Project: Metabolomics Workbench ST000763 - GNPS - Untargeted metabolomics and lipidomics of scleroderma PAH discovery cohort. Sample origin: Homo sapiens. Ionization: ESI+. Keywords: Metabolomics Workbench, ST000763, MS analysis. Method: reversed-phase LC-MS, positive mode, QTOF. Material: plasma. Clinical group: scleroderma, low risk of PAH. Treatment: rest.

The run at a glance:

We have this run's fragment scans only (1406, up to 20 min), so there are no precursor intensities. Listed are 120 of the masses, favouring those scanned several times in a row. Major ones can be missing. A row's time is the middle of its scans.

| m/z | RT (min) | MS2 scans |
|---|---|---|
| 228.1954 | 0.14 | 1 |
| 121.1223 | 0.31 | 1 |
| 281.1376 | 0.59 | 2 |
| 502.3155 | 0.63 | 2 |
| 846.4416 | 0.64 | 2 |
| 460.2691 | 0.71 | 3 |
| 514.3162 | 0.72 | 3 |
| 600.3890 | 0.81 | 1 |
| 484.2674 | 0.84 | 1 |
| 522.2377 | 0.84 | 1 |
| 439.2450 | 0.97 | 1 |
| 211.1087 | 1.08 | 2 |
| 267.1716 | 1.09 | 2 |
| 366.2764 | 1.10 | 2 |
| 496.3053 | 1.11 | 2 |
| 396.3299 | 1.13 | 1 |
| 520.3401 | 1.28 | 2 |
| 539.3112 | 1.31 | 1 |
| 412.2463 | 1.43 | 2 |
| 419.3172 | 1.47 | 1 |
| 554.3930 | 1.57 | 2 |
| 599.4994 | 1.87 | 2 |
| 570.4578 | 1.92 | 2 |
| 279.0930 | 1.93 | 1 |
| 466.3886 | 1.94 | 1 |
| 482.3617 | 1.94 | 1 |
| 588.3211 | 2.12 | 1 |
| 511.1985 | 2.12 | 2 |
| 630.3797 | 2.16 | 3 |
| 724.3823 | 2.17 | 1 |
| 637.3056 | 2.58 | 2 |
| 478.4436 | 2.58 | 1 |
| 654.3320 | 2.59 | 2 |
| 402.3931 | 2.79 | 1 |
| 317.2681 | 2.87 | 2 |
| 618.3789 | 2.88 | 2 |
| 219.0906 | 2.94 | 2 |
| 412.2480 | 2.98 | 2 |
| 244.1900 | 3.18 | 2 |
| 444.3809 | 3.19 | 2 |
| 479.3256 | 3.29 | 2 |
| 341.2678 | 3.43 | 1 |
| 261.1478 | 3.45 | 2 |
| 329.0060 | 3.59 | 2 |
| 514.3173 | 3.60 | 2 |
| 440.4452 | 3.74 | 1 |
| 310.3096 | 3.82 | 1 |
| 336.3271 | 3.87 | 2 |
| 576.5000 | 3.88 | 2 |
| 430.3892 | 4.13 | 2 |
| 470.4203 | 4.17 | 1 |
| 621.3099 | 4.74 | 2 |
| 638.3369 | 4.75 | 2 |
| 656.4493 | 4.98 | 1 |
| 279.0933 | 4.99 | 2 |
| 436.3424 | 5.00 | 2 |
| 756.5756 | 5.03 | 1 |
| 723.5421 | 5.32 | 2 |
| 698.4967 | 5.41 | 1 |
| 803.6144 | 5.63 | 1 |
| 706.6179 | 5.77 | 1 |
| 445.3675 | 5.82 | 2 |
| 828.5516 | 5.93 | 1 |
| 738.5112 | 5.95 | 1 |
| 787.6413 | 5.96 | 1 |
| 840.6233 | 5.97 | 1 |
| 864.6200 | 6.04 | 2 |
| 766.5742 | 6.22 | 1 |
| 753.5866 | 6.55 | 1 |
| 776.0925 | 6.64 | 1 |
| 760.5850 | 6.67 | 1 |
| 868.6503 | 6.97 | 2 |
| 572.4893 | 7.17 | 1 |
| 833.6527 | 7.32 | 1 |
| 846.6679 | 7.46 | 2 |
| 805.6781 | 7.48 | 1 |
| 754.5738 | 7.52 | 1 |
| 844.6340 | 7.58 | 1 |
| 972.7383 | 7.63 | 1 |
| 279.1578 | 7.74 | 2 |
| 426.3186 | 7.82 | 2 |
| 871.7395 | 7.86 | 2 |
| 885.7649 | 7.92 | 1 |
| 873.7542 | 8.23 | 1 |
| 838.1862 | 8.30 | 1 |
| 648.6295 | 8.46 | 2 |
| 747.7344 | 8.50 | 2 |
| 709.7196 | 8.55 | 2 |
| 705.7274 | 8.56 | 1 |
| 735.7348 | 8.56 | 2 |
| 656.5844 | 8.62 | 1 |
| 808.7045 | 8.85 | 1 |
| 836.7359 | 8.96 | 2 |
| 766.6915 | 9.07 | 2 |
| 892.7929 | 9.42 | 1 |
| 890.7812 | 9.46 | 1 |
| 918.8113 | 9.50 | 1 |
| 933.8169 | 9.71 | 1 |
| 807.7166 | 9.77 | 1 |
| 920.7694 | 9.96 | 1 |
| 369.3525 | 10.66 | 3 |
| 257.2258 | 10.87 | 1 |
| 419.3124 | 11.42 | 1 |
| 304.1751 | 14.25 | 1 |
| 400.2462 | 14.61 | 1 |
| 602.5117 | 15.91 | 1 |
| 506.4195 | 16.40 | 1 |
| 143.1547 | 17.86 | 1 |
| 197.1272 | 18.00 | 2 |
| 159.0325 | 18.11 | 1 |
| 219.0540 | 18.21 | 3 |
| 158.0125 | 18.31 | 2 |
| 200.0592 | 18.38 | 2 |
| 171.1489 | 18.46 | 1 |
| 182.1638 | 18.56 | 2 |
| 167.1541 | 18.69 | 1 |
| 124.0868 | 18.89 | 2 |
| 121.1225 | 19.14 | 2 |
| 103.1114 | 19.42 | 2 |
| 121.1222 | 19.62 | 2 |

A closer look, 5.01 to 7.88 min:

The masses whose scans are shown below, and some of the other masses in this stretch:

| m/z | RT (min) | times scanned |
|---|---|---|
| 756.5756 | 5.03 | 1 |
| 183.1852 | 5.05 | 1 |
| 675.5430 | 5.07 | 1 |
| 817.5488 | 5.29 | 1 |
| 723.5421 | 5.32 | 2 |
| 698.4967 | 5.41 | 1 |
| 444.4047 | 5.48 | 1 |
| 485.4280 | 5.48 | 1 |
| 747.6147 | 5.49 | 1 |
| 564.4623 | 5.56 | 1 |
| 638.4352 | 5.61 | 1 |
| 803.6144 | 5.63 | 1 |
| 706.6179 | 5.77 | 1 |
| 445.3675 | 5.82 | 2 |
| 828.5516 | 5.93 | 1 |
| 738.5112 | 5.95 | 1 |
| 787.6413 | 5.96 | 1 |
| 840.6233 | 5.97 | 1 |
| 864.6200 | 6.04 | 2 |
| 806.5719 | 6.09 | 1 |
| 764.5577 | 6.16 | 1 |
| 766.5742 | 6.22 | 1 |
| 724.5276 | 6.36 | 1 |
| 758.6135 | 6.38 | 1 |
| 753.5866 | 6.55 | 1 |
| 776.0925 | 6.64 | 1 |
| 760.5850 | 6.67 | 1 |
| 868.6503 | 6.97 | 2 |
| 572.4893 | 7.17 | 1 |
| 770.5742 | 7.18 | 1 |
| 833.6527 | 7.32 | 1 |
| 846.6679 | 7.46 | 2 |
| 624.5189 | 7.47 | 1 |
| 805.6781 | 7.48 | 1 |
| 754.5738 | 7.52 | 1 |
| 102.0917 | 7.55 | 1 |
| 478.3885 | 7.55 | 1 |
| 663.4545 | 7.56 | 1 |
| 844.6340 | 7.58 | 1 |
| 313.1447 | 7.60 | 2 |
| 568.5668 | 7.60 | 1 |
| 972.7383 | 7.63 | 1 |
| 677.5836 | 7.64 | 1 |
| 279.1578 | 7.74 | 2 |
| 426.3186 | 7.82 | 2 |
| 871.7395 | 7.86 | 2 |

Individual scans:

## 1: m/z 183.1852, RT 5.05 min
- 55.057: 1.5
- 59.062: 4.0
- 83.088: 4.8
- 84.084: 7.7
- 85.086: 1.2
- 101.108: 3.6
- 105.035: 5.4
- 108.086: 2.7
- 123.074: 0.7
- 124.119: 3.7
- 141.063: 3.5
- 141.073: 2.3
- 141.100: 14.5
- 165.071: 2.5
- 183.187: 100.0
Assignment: By mass alone: 101.108 C5H13N2+.

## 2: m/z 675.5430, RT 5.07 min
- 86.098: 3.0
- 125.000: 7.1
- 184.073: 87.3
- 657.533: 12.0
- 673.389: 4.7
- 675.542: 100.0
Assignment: Level 3: SM 32:1;O2 | C37H75N2O6P | [M+H]+.
Peak formulas, by exact mass: 125.000 C2H6O4P+ | 657.533 C37H74N2O5P+ loss of H2O | 675.542 C37H76N2O6P+ precursor

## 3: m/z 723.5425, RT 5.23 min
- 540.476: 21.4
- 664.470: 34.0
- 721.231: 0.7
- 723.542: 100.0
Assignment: A weak lead: SM 34:2;O2, C39H77N2O6P, [M+Na]+.
Peak formulas, by exact mass: 664.470 C36H68NNaO6P+ loss of C3H9N | 723.542 C39H77N2NaO6P+ precursor

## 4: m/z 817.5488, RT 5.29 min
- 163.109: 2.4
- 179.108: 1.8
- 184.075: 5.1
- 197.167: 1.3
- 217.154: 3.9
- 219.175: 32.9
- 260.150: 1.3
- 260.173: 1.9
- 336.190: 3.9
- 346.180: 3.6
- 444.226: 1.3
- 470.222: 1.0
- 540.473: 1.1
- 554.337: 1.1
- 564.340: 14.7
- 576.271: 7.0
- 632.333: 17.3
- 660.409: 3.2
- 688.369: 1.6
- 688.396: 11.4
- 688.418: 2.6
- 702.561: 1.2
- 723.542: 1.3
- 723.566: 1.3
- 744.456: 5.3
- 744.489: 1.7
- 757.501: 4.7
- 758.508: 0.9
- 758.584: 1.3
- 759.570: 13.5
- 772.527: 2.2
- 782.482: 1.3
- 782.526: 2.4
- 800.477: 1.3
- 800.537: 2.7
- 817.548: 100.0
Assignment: Ion formula probably C48H73N4O7+. This scan alone may not settle the call.
Peak formulas, by exact mass: 163.109 C6H15N2O3+ | 179.108 C11H15O2+ | 184.075 C10H8N4+• | 219.175 C15H23O+ | 576.271 C32H38N3O7+ | 632.333 C36H46N3O7+ | 688.396 C40H54N3O7+ | 744.489 C46H66NO7+ loss of C2H7N3 | 772.527 C47H70N3O6+ loss of CH3NO | 817.548 C48H73N4O7+ precursor

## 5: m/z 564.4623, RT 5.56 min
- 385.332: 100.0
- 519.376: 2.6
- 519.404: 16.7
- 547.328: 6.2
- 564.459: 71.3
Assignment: Neutral losses: C2H7N to 519.404. Ranked ion formulas (unconfirmed): C34H62NO5+, score 0.75. Under C34H62NO5+: fragment formulas: 519.404 C32H55O5+, 385.332 C23H45O4+.

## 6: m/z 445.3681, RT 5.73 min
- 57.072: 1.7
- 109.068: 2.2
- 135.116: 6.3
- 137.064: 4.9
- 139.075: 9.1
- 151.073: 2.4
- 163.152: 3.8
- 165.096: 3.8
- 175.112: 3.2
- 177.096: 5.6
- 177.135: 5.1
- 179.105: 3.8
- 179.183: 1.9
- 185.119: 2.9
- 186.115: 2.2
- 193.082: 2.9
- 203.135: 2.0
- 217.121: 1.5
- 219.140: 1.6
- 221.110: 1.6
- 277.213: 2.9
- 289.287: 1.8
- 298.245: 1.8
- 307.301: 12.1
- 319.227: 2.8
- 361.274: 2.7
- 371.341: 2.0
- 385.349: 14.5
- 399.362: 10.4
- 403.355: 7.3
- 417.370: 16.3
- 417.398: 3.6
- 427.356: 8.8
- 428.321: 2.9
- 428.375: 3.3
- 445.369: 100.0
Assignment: Ion formula probably C29H49O3+.

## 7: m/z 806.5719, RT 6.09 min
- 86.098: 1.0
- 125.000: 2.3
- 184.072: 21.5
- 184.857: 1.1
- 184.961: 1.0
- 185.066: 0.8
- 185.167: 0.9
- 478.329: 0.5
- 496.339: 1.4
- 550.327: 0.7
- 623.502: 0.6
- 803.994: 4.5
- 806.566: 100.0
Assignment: [M+H]+ of PC 38:6, C46H80NO8P (rule-based lipid annotation).
Peak formulas, by exact mass: 125.000 C2H6O4P+ | 496.339 C24H51NO7P+ | 806.566 C46H81NO8P+ precursor

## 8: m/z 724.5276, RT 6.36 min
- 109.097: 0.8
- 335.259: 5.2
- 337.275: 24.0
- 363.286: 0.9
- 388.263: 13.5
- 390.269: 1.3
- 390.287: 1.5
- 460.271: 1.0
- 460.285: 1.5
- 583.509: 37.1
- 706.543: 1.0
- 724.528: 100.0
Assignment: A weak lead: PE O-36:5, C41H74NO7P, [M+H]+.
Peak formulas, by exact mass: 335.259 C21H35O3+ | 337.275 C21H37O3+ | 388.263 C20H39NO4P+ | 583.509 C39H67O3+ | 724.528 C41H75NO7P+ precursor

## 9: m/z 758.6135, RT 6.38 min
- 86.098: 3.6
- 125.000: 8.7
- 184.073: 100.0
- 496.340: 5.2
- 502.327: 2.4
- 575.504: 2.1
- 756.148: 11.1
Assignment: C42H85N3O6P+; most likely C42H81N2O6P as [M+NH4]+. No structure assigned.
Peak formulas, by exact mass: 125.000 C2H6O4P+

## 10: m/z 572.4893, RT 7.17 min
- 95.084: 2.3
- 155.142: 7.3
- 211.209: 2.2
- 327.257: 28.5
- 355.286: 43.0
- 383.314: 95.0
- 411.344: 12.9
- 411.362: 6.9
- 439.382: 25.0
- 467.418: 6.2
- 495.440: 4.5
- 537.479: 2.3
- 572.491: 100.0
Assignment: Ion formula probably C33H66NO6+. This spectrum alone may not be enough to confirm it.

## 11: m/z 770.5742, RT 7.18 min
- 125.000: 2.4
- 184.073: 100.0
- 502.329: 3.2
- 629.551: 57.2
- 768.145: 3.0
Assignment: Ion formula probably C43H81NO8P+. Class: Glycerophospholipids.
Peak formulas, by exact mass: 184.073 C5H15NO4P+ | 629.551 C41H73O4+

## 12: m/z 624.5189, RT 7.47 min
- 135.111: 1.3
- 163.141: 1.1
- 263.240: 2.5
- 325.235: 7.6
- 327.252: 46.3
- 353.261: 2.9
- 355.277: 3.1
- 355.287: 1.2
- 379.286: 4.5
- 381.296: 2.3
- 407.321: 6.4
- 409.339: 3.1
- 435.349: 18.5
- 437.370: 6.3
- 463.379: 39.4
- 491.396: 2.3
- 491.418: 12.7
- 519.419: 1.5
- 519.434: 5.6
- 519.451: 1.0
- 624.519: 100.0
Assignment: Ion formula probably C37H70NO6+.

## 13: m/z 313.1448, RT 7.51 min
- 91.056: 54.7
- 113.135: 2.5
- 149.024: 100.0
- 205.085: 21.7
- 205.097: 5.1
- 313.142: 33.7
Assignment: Likely Benzyl butyl phthalate, CCCCOC(=O)c1ccccc1C(=O)OCc1ccccc1 or a close isomer (C19H20O4, [M+H]+). Class: Benzene and substituted derivatives. This scan alone may not settle the call.
Peak formulas, by exact mass: 149.024 C8H5O3+ | 313.142 C19H21O4+ precursor

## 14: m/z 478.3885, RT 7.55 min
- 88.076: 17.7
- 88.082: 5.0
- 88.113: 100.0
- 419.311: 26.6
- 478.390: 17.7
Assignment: Ion formula C29H52NO4+; adduct and structure open. This scan alone may not settle the call.
Peak formulas, by exact mass: 88.076 C4H10NO+ | 88.113 C5H14N+ | 478.390 C29H52NO4+ precursor

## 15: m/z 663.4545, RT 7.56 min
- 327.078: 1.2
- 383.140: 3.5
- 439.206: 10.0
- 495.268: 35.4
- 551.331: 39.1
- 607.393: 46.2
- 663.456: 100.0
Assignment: Level 2: Tris(2,4-di-tert-butylphenyl)phosphate | C42H63O4P | [M+H]+ | CC(C)(C)c1ccc(OP(=O)(Oc2ccc(C(C)(C)C)cc2C(C)(C)C)Oc2ccc(C(C)(C)C)cc2C(C)(C)C)c(C(C)(C)C)c1.
Peak formulas, by exact mass: 383.140 C22H24O4P+ | 439.206 C26H32O4P+ | 495.268 C30H40O4P+ | 551.331 C34H48O4P+ | 607.393 C38H56O4P+ loss of C4H8 | 663.456 C42H64O4P+ precursor

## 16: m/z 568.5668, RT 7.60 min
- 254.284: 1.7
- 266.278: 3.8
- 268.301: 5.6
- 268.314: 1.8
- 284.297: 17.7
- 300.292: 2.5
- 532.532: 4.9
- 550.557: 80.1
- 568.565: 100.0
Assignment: Probably Cer 36:0;O2, C36H73NO3, as [M+H]+.
Peak formulas, by exact mass: 268.301 C18H38N+ | 284.297 C18H38NO+ | 550.557 C36H72NO2+ loss of H2O | 568.565 C36H74NO3+ precursor

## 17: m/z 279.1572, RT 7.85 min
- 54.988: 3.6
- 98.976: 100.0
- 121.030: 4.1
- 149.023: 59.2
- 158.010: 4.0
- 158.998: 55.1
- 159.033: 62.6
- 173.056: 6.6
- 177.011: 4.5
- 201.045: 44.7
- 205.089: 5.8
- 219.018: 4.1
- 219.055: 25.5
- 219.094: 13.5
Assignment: Probably not a sample metabolite as such: calcium adduct ion, CaC10H27N2O4+.

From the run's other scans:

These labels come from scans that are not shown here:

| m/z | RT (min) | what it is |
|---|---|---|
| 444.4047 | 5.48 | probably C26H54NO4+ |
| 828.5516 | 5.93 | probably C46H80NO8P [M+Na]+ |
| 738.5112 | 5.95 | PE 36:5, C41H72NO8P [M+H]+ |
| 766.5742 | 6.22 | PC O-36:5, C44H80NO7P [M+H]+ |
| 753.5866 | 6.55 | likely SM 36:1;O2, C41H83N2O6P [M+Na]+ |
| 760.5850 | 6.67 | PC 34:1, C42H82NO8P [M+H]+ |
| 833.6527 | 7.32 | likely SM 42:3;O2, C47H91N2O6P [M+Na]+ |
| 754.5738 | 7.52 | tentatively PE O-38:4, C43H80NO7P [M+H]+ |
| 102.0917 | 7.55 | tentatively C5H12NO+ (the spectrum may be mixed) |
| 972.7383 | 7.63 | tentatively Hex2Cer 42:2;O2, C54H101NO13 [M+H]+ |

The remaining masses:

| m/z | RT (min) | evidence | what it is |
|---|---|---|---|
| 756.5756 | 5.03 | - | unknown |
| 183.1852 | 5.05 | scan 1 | unknown |
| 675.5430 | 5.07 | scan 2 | SM 32:1;O2, C37H75N2O6P [M+H]+ |
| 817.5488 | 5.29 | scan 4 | tentatively C48H73N4O7+ |
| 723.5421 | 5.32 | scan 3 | tentatively SM 34:2;O2, C39H77N2O6P [M+Na]+ |
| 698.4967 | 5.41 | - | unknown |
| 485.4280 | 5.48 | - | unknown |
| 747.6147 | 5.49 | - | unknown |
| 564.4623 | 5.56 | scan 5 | unknown |
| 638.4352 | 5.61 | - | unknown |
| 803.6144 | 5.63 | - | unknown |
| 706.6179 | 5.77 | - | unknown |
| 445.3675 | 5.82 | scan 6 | tentatively C29H49O3+ |
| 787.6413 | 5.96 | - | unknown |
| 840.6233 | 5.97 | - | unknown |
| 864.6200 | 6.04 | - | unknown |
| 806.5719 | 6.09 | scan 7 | PC 38:6, C46H80NO8P [M+H]+ |
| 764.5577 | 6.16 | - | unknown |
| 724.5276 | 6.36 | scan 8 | tentatively PE O-36:5, C41H74NO7P [M+H]+ |
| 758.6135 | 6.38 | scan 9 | probably C42H81N2O6P [M+NH4]+ |
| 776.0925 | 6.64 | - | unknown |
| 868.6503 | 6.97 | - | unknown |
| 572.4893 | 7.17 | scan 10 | tentatively C33H66NO6+ |
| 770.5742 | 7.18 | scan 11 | tentatively C43H81NO8P+ |
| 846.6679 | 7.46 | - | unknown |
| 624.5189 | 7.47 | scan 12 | tentatively C37H70NO6+ |
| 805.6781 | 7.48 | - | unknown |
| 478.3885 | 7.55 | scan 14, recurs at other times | probably C29H52NO4+ (perhaps background, or a peak's tail) |
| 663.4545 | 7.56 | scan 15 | putatively Tris(2,4-di-tert-butylphenyl)phosphate, C42H63O4P [M+H]+, usually a lab contaminant |
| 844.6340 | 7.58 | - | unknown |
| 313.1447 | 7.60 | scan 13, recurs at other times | likely Benzyl butyl phthalate or an isomer, C19H20O4 [M+H]+, usually a lab contaminant (perhaps background, or a peak's tail) |
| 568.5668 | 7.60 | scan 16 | likely Cer 36:0;O2, C36H73NO3 [M+H]+ |
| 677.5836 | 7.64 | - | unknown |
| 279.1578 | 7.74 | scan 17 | probably a calcium adduct ion |
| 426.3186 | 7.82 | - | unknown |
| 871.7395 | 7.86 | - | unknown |